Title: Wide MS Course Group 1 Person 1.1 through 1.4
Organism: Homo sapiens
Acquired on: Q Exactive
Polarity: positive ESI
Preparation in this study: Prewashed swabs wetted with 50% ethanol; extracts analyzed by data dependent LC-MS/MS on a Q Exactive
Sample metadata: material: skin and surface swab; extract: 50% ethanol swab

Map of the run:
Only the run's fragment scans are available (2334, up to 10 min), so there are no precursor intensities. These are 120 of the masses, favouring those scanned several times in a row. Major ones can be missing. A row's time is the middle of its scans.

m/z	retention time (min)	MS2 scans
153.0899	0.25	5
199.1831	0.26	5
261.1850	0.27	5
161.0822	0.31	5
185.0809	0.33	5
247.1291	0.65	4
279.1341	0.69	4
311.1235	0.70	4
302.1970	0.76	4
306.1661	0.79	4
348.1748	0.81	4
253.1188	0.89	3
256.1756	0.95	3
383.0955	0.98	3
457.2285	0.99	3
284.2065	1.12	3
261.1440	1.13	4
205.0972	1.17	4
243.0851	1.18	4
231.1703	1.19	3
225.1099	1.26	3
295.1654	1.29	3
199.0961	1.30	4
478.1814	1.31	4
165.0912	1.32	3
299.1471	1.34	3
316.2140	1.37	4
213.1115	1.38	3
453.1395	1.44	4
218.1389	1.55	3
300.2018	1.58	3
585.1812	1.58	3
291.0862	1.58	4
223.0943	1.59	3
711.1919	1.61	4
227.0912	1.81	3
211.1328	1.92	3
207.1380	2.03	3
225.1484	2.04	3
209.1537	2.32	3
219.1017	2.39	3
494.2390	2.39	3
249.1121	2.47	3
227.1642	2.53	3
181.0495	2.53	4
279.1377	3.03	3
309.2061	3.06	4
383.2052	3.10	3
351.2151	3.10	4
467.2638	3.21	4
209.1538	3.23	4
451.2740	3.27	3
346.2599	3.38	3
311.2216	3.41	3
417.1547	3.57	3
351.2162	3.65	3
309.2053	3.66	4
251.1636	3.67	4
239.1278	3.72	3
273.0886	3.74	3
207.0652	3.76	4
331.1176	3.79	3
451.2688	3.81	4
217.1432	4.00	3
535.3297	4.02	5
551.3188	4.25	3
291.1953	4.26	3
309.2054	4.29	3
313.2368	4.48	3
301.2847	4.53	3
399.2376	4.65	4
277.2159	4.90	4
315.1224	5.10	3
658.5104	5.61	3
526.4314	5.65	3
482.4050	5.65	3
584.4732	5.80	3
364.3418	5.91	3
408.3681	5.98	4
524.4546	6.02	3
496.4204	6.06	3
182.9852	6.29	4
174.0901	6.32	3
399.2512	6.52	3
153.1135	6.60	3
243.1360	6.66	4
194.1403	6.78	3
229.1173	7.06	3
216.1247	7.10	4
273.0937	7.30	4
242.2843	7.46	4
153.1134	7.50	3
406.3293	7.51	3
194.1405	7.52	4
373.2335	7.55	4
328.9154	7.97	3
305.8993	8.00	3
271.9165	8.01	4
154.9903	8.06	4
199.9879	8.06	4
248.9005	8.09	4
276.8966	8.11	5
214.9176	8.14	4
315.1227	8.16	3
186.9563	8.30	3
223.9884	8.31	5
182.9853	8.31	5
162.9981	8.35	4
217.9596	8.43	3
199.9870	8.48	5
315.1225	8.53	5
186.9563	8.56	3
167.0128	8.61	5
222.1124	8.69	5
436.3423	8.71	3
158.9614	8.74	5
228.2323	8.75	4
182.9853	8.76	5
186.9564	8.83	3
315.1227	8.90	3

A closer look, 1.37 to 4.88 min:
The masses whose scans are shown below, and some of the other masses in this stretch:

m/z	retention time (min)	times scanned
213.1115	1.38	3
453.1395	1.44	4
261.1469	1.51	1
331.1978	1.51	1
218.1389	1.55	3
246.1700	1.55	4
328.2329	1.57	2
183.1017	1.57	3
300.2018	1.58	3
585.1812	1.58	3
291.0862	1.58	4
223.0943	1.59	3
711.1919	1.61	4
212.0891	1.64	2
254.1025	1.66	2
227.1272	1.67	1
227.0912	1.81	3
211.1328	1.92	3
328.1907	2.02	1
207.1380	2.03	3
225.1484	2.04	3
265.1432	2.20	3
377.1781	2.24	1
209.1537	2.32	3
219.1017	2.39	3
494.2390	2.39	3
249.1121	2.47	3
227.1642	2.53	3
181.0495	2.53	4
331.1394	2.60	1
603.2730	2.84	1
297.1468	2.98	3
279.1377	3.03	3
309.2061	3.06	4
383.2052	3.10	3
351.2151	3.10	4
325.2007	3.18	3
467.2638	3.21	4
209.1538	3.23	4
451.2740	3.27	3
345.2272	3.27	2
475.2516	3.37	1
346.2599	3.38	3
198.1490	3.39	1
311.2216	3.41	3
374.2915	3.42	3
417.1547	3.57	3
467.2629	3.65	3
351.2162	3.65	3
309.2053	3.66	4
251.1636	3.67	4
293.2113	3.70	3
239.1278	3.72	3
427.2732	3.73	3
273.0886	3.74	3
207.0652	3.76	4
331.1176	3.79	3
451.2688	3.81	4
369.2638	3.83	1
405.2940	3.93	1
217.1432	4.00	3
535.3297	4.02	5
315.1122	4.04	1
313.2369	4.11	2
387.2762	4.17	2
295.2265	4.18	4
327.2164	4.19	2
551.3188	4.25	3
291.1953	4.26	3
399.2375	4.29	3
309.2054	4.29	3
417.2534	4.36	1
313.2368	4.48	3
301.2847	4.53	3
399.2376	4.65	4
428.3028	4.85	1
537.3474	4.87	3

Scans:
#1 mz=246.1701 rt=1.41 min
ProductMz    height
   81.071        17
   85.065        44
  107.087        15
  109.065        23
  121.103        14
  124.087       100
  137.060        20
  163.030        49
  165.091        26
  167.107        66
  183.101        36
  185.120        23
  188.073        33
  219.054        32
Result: Ion formula probably C12H24NO4+.

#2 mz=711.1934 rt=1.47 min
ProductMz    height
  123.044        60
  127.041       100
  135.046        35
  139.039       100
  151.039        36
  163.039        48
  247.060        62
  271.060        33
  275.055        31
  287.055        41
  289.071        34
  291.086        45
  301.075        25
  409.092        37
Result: Ion C35H35O16+, likely [M+H]+ of C35H34O16; structure open. Estimated probability 0.96. Likely class: Flavonoids.
Possible structures for C35H34O16 [M+H]+ (probability): Oc1cc(O)c2c(c1)OC(c1ccc(O)c(O)c1)C(OC1OCC(O)C(O)C1O)C2c1c(O)cc(O)c2c1OC(c1ccc(O)c(O)c1)C(O)C2 (in silico): 0.16; Oc1cc(O)c2c(c1)OC(c1ccc(O)c(O)c1)C(O)C2c1c(OC2OCC(O)C(O)C2O)cc(O)c2c1OC(c1ccc(O)c(O)c1)C(O)C2: 0.06; none of these: 0.78

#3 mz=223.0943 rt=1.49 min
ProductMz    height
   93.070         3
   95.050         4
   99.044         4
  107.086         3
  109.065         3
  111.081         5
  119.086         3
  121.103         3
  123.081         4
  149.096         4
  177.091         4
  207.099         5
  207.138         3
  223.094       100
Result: Low-mass fragments fit 123.081 C8H11O+, 111.081 C7H11O+, 109.065 C7H9O+, 99.044 C5H7O2+, 95.050 C6H7O+.

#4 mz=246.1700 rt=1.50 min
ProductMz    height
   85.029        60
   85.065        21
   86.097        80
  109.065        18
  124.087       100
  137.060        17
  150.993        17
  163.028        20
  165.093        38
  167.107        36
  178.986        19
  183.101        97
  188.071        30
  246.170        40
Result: The ion is C12H24NO4+.

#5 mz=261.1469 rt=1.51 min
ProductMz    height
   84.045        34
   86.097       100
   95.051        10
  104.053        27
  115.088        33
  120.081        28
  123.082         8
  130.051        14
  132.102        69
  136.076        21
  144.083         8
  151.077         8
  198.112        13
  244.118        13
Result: Precursor loses C6H10O4 to 115.088. Low-mass fragments fit 86.097 C5H12N+, 84.045 C4H6NO+. Commonly read as 86.097 (leucine or isoleucine immonium), 84.045 (glutamate or glutamine fragment), though other structures fit.

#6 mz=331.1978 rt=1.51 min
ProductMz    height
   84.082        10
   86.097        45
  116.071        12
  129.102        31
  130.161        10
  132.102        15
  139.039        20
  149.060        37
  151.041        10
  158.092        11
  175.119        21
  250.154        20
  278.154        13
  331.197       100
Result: Low-mass fragments fit 158.092 C6H12N3O2+, 116.071 C5H10NO2+, 86.097 C5H12N+. Commonly read as 86.097 (leucine or isoleucine immonium), though other structures fit.

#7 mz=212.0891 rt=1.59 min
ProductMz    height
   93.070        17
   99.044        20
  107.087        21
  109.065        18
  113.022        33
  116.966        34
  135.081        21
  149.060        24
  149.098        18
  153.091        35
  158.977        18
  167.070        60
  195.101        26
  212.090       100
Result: Ion formula probably C8H15NNaO4+.

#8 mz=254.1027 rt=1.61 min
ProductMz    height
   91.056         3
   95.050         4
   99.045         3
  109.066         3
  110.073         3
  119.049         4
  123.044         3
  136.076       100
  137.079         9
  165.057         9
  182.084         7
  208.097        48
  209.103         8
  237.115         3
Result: Precursor loses CH2O2 to 208.097. Likely N-Lactoyl-tyrosine (N-Lac-Tyr), CC(O)C(=O)NC(Cc1ccc(O)cc1)C(=O)O (C12H15NO5, [M+H]+). Estimated probability 0.87. Likely class: Carboxylic acids and derivatives.
Possible structures for C12H15NO5 [M+H]+ (probability): N-Lactoyl-tyrosine (N-Lac-Tyr), CC(O)C(=O)NC(Cc1ccc(O)cc1)C(=O)O: 0.87; none of these: 0.13

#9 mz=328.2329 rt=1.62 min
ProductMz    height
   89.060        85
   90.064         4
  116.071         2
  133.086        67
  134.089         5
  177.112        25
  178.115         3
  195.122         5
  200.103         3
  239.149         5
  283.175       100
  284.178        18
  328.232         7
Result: Precursor loses C2H7N to 283.175. Tentatively CCOCCOCCOCCOCCOCCOCCO (C14H30O7, [M+NH4]+). Estimated probability 0.62. Likely class: Organooxygen compounds.
Possible structures for C14H30O7 [M+NH4]+ (probability): CCOCCOCCOCCOCCOCCOCCO: 0.62; none of these: 0.38

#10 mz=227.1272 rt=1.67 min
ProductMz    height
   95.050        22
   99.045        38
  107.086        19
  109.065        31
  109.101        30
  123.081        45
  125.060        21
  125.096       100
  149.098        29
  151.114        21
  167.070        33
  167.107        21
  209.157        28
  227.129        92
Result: Precursor loses C2H4O2 to 167.107. Low-mass fragments fit 125.096 C8H13O+, 123.081 C8H11O+, 109.101 C8H13+, 109.065 C7H9O+, 99.045 C5H7O2+.

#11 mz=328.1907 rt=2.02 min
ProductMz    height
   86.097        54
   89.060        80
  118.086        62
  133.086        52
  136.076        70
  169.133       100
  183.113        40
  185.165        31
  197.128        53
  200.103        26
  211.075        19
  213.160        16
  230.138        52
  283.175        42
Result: Ion formula probably C20H26NO3+. This spectrum alone may not be enough to confirm it. Some main peaks are unassigned, so the spectrum may be mixed.

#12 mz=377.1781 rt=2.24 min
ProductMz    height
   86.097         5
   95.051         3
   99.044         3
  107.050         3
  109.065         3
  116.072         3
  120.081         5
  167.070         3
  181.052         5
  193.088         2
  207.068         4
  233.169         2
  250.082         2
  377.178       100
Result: Low-mass fragments fit 120.081 C8H10N+, 109.065 C7H9O+, 107.050 C7H7O+, 99.044 C5H7O2+, 86.097 C5H12N+. Commonly read as 120.081 (phenylalanine immonium), 86.097 (leucine or isoleucine immonium), though other structures fit.

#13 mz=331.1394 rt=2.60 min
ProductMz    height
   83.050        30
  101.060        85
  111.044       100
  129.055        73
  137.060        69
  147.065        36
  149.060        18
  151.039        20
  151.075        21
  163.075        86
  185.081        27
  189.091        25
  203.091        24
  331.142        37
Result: Precursor loses C6H10O4 to 185.081, C6H12O6 to 151.075. Ion C15H23O8+, likely [M+H]+ of C15H22O8; structure open. Estimated probability 0.75.

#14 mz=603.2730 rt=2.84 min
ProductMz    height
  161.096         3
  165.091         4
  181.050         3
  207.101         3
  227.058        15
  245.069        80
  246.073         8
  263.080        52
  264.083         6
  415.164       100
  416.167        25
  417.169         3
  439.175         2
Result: Tentative formulas, best first: C31H43N2O8S+ 0.09.

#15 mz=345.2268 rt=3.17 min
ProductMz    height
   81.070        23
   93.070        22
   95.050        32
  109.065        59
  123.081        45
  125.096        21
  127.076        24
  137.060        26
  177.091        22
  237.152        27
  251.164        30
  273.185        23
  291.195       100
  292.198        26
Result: Precursor loses 3 H2O to 291.195. Tentatively delta14-9-PhytoF, CCC(O)C=CC(O)C1CC(O)C(CCCCCCCC(=O)O)O1 or a related isomer (C18H32O6, [M+H]+). Estimated probability 0.60.
Possible structures for C18H32O6 [M+H]+ (probability): delta14-9-PhytoF, CCC(O)C=CC(O)C1CC(O)C(CCCCCCCC(=O)O)O1: 0.10; delta14-10-PhytoF, CCC(O)C=CC1OC(C(O)CCCCCCCC(=O)O)CC1O: 0.05; FA 18:2+4O, CCC(O)C1CC(O)C(C=CC(O)CCCCCCCC(=O)O)O1: 0.04; delta10-13-PhytoF, CCC1OC(C(O)C=CC(O)CCCCCCCC(=O)O)CC1O: 0.03; none of these: 0.78

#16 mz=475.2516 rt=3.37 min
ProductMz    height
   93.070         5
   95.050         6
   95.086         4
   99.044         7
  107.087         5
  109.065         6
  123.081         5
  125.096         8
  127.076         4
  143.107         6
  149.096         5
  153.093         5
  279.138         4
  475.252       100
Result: Ion C21H40NaO10+, likely [M+Na]+ of C21H40O10; structure open. This ion alone may not settle the call. Estimated probability 0.76.

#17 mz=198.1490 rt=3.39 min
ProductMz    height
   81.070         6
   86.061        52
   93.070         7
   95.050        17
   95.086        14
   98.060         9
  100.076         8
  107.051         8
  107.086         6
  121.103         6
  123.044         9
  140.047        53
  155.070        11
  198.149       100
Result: Precursor loses C3H9NO2 to 107.086. The ion is C11H20NO2+. Estimated probability 0.99.

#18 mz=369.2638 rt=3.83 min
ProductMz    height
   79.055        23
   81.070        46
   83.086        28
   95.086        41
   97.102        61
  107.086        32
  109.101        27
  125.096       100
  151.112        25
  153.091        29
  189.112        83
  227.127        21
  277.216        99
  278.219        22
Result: Ion formula probably C21H37O5+. Estimated probability 0.80.

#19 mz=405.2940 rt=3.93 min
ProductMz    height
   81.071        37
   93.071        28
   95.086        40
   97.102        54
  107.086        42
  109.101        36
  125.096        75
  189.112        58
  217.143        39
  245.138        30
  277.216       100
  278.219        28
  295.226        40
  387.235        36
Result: Low-mass fragments fit 125.096 C8H13O+, 107.086 C8H11+, 97.102 C7H13+, 95.086 C7H11+, 81.071 C6H9+.

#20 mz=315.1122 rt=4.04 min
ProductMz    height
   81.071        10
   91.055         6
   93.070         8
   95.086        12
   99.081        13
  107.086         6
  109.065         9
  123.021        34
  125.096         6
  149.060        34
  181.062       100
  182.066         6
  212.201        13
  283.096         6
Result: Low-mass fragments fit 109.065 C7H9O+, 99.081 C6H11O+, 95.086 C7H11+, 93.070 C7H9+, 81.071 C6H9+.

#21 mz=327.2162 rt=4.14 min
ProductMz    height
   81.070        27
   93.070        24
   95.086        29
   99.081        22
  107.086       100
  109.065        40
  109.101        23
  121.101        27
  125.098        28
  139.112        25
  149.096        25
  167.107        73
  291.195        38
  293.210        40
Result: Ion C18H31O5+, likely [M+H]+ of C18H30O5; structure open. Estimated probability 0.93.

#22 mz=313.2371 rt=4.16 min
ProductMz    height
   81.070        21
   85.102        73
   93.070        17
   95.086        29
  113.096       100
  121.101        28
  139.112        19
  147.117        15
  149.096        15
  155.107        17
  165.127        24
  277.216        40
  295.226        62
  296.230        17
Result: The ion is C18H33O4+. Estimated probability 0.99.
Possible structures for C18H32O4 [M+H]+ (probability): 10,12-dioxooctadecanoic acid, CCCCCCC(=O)CC(=O)CCCCCCCCC(=O)O: 0.13; none of these: 0.87

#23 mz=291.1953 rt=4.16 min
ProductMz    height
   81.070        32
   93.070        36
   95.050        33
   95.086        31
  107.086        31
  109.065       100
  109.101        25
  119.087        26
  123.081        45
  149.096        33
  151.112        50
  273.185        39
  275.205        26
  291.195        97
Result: Comes out with scan 21, and together they fit one molecule, C18H30O5, as [M+H]+ there and [M+H-2H2O]+ here. The ion is then C18H27O3+.

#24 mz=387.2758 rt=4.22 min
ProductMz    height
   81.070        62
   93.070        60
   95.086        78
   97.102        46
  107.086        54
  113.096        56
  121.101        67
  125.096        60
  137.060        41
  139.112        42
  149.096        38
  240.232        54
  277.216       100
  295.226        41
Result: The ion is C21H39O6+. Estimated probability 0.97.

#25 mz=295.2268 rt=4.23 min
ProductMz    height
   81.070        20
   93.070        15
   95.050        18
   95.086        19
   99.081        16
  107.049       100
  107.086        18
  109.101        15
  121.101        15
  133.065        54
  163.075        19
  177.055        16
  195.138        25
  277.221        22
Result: Ion C18H31O3+, likely [M+H]+ of C18H30O3; structure open. Estimated probability 0.91.

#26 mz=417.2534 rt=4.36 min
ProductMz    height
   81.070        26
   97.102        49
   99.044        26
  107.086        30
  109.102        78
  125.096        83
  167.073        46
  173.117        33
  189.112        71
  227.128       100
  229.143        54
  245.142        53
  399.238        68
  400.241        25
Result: Low-mass fragments fit 173.117 C9H17O3+, 125.096 C8H13O+, 109.102 C8H13+, 107.086 C8H11+, 97.102 C7H13+.

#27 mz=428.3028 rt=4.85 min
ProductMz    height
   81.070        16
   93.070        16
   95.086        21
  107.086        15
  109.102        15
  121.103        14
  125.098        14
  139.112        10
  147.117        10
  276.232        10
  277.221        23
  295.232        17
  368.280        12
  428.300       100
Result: Low-mass fragments fit 109.102 C8H13+, 107.086 C8H11+, 95.086 C7H11+, 93.070 C7H9+, 81.070 C6H9+.

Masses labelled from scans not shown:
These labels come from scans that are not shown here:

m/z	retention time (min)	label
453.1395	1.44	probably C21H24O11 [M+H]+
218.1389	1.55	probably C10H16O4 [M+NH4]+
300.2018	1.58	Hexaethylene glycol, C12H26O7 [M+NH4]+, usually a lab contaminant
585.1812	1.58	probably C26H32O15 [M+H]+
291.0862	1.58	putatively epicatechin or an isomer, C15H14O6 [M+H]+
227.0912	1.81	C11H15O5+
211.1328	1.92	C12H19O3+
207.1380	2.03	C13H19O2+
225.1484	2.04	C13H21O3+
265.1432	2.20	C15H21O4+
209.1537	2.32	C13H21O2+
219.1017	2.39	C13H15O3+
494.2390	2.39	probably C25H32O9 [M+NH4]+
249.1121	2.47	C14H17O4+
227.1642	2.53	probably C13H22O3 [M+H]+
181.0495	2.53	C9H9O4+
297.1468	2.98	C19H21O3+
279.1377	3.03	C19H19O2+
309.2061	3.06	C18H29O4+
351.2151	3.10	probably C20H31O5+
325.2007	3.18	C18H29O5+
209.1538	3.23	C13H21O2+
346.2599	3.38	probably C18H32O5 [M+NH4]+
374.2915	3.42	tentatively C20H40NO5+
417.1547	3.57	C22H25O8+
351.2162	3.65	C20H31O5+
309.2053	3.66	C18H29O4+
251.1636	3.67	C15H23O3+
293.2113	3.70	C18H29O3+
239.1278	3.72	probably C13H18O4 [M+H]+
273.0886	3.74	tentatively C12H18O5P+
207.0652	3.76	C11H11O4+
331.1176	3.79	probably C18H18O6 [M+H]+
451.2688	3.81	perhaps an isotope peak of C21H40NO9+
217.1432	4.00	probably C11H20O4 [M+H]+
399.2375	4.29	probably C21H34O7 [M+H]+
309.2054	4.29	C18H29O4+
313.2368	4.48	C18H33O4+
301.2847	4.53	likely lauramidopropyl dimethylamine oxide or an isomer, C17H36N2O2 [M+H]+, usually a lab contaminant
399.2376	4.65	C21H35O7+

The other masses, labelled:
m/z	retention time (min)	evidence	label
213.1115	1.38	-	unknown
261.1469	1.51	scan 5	unknown
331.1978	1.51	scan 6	unknown
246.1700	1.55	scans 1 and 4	tentatively C12H24NO4+
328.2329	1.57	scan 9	tentatively CCOCCOCCOCCOCCOCCOCCO, C14H30O7 [M+NH4]+, usually a lab contaminant
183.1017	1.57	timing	probably [M+H-H2O]+ of the molecule that gives 218.1389 (C10H16O4)
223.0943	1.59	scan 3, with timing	probably [M+Na]+ of the molecule that gives 218.1389 (C10H16O4)
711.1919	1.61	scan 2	probably C35H34O16 [M+H]+
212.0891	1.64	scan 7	tentatively C8H15NNaO4+
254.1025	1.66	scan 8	likely N-Lactoyl-tyrosine (N-Lac-Tyr), C12H15NO5 [M+H]+
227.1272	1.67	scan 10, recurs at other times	unknown (perhaps background, or a peak's tail)
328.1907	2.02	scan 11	tentatively C20H26NO3+ (the spectrum may be mixed)
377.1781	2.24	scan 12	unknown
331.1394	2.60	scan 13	probably C15H22O8 [M+H]+
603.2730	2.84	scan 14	unknown
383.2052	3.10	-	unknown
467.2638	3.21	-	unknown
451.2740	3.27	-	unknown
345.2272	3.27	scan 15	tentatively delta14-9-PhytoF or an isomer, C18H32O6 [M+H]+
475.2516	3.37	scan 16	probably C21H40O10 [M+Na]+
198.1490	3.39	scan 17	C11H20NO2+
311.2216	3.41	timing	probably [M+H-H2O]+ of the molecule that gives 346.2599 (C18H32O5)
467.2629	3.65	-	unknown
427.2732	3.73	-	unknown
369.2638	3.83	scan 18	tentatively C21H37O5+
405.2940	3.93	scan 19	unknown
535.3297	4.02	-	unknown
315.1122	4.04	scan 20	unknown
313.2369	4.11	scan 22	C18H33O4+
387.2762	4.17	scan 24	C21H39O6+
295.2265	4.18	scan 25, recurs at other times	probably C18H30O3 [M+H]+ (perhaps background, or a peak's tail)
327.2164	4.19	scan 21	probably C18H30O5 [M+H]+
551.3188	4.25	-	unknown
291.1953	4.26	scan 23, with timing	probably [M+H-2H2O]+ of the molecule that gives 327.2164 (C18H30O5)
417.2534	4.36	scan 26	unknown
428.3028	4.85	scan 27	unknown
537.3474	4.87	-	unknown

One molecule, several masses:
- At 1.55 min, 3 masses probably come from one molecule, C10H16O4: 218.1389 [M+NH4]+, 223.0943 [M+Na]+ and 183.1017 [M+H-H2O]+.
- At 3.38 min, 2 masses probably come from one molecule, C18H32O5: 346.2599 [M+NH4]+ and 311.2216 [M+H-H2O]+.
- At 4.19 min, 2 masses probably come from one molecule, C18H30O5: 327.2164 [M+H]+ and 291.1953 [M+H-2H2O]+.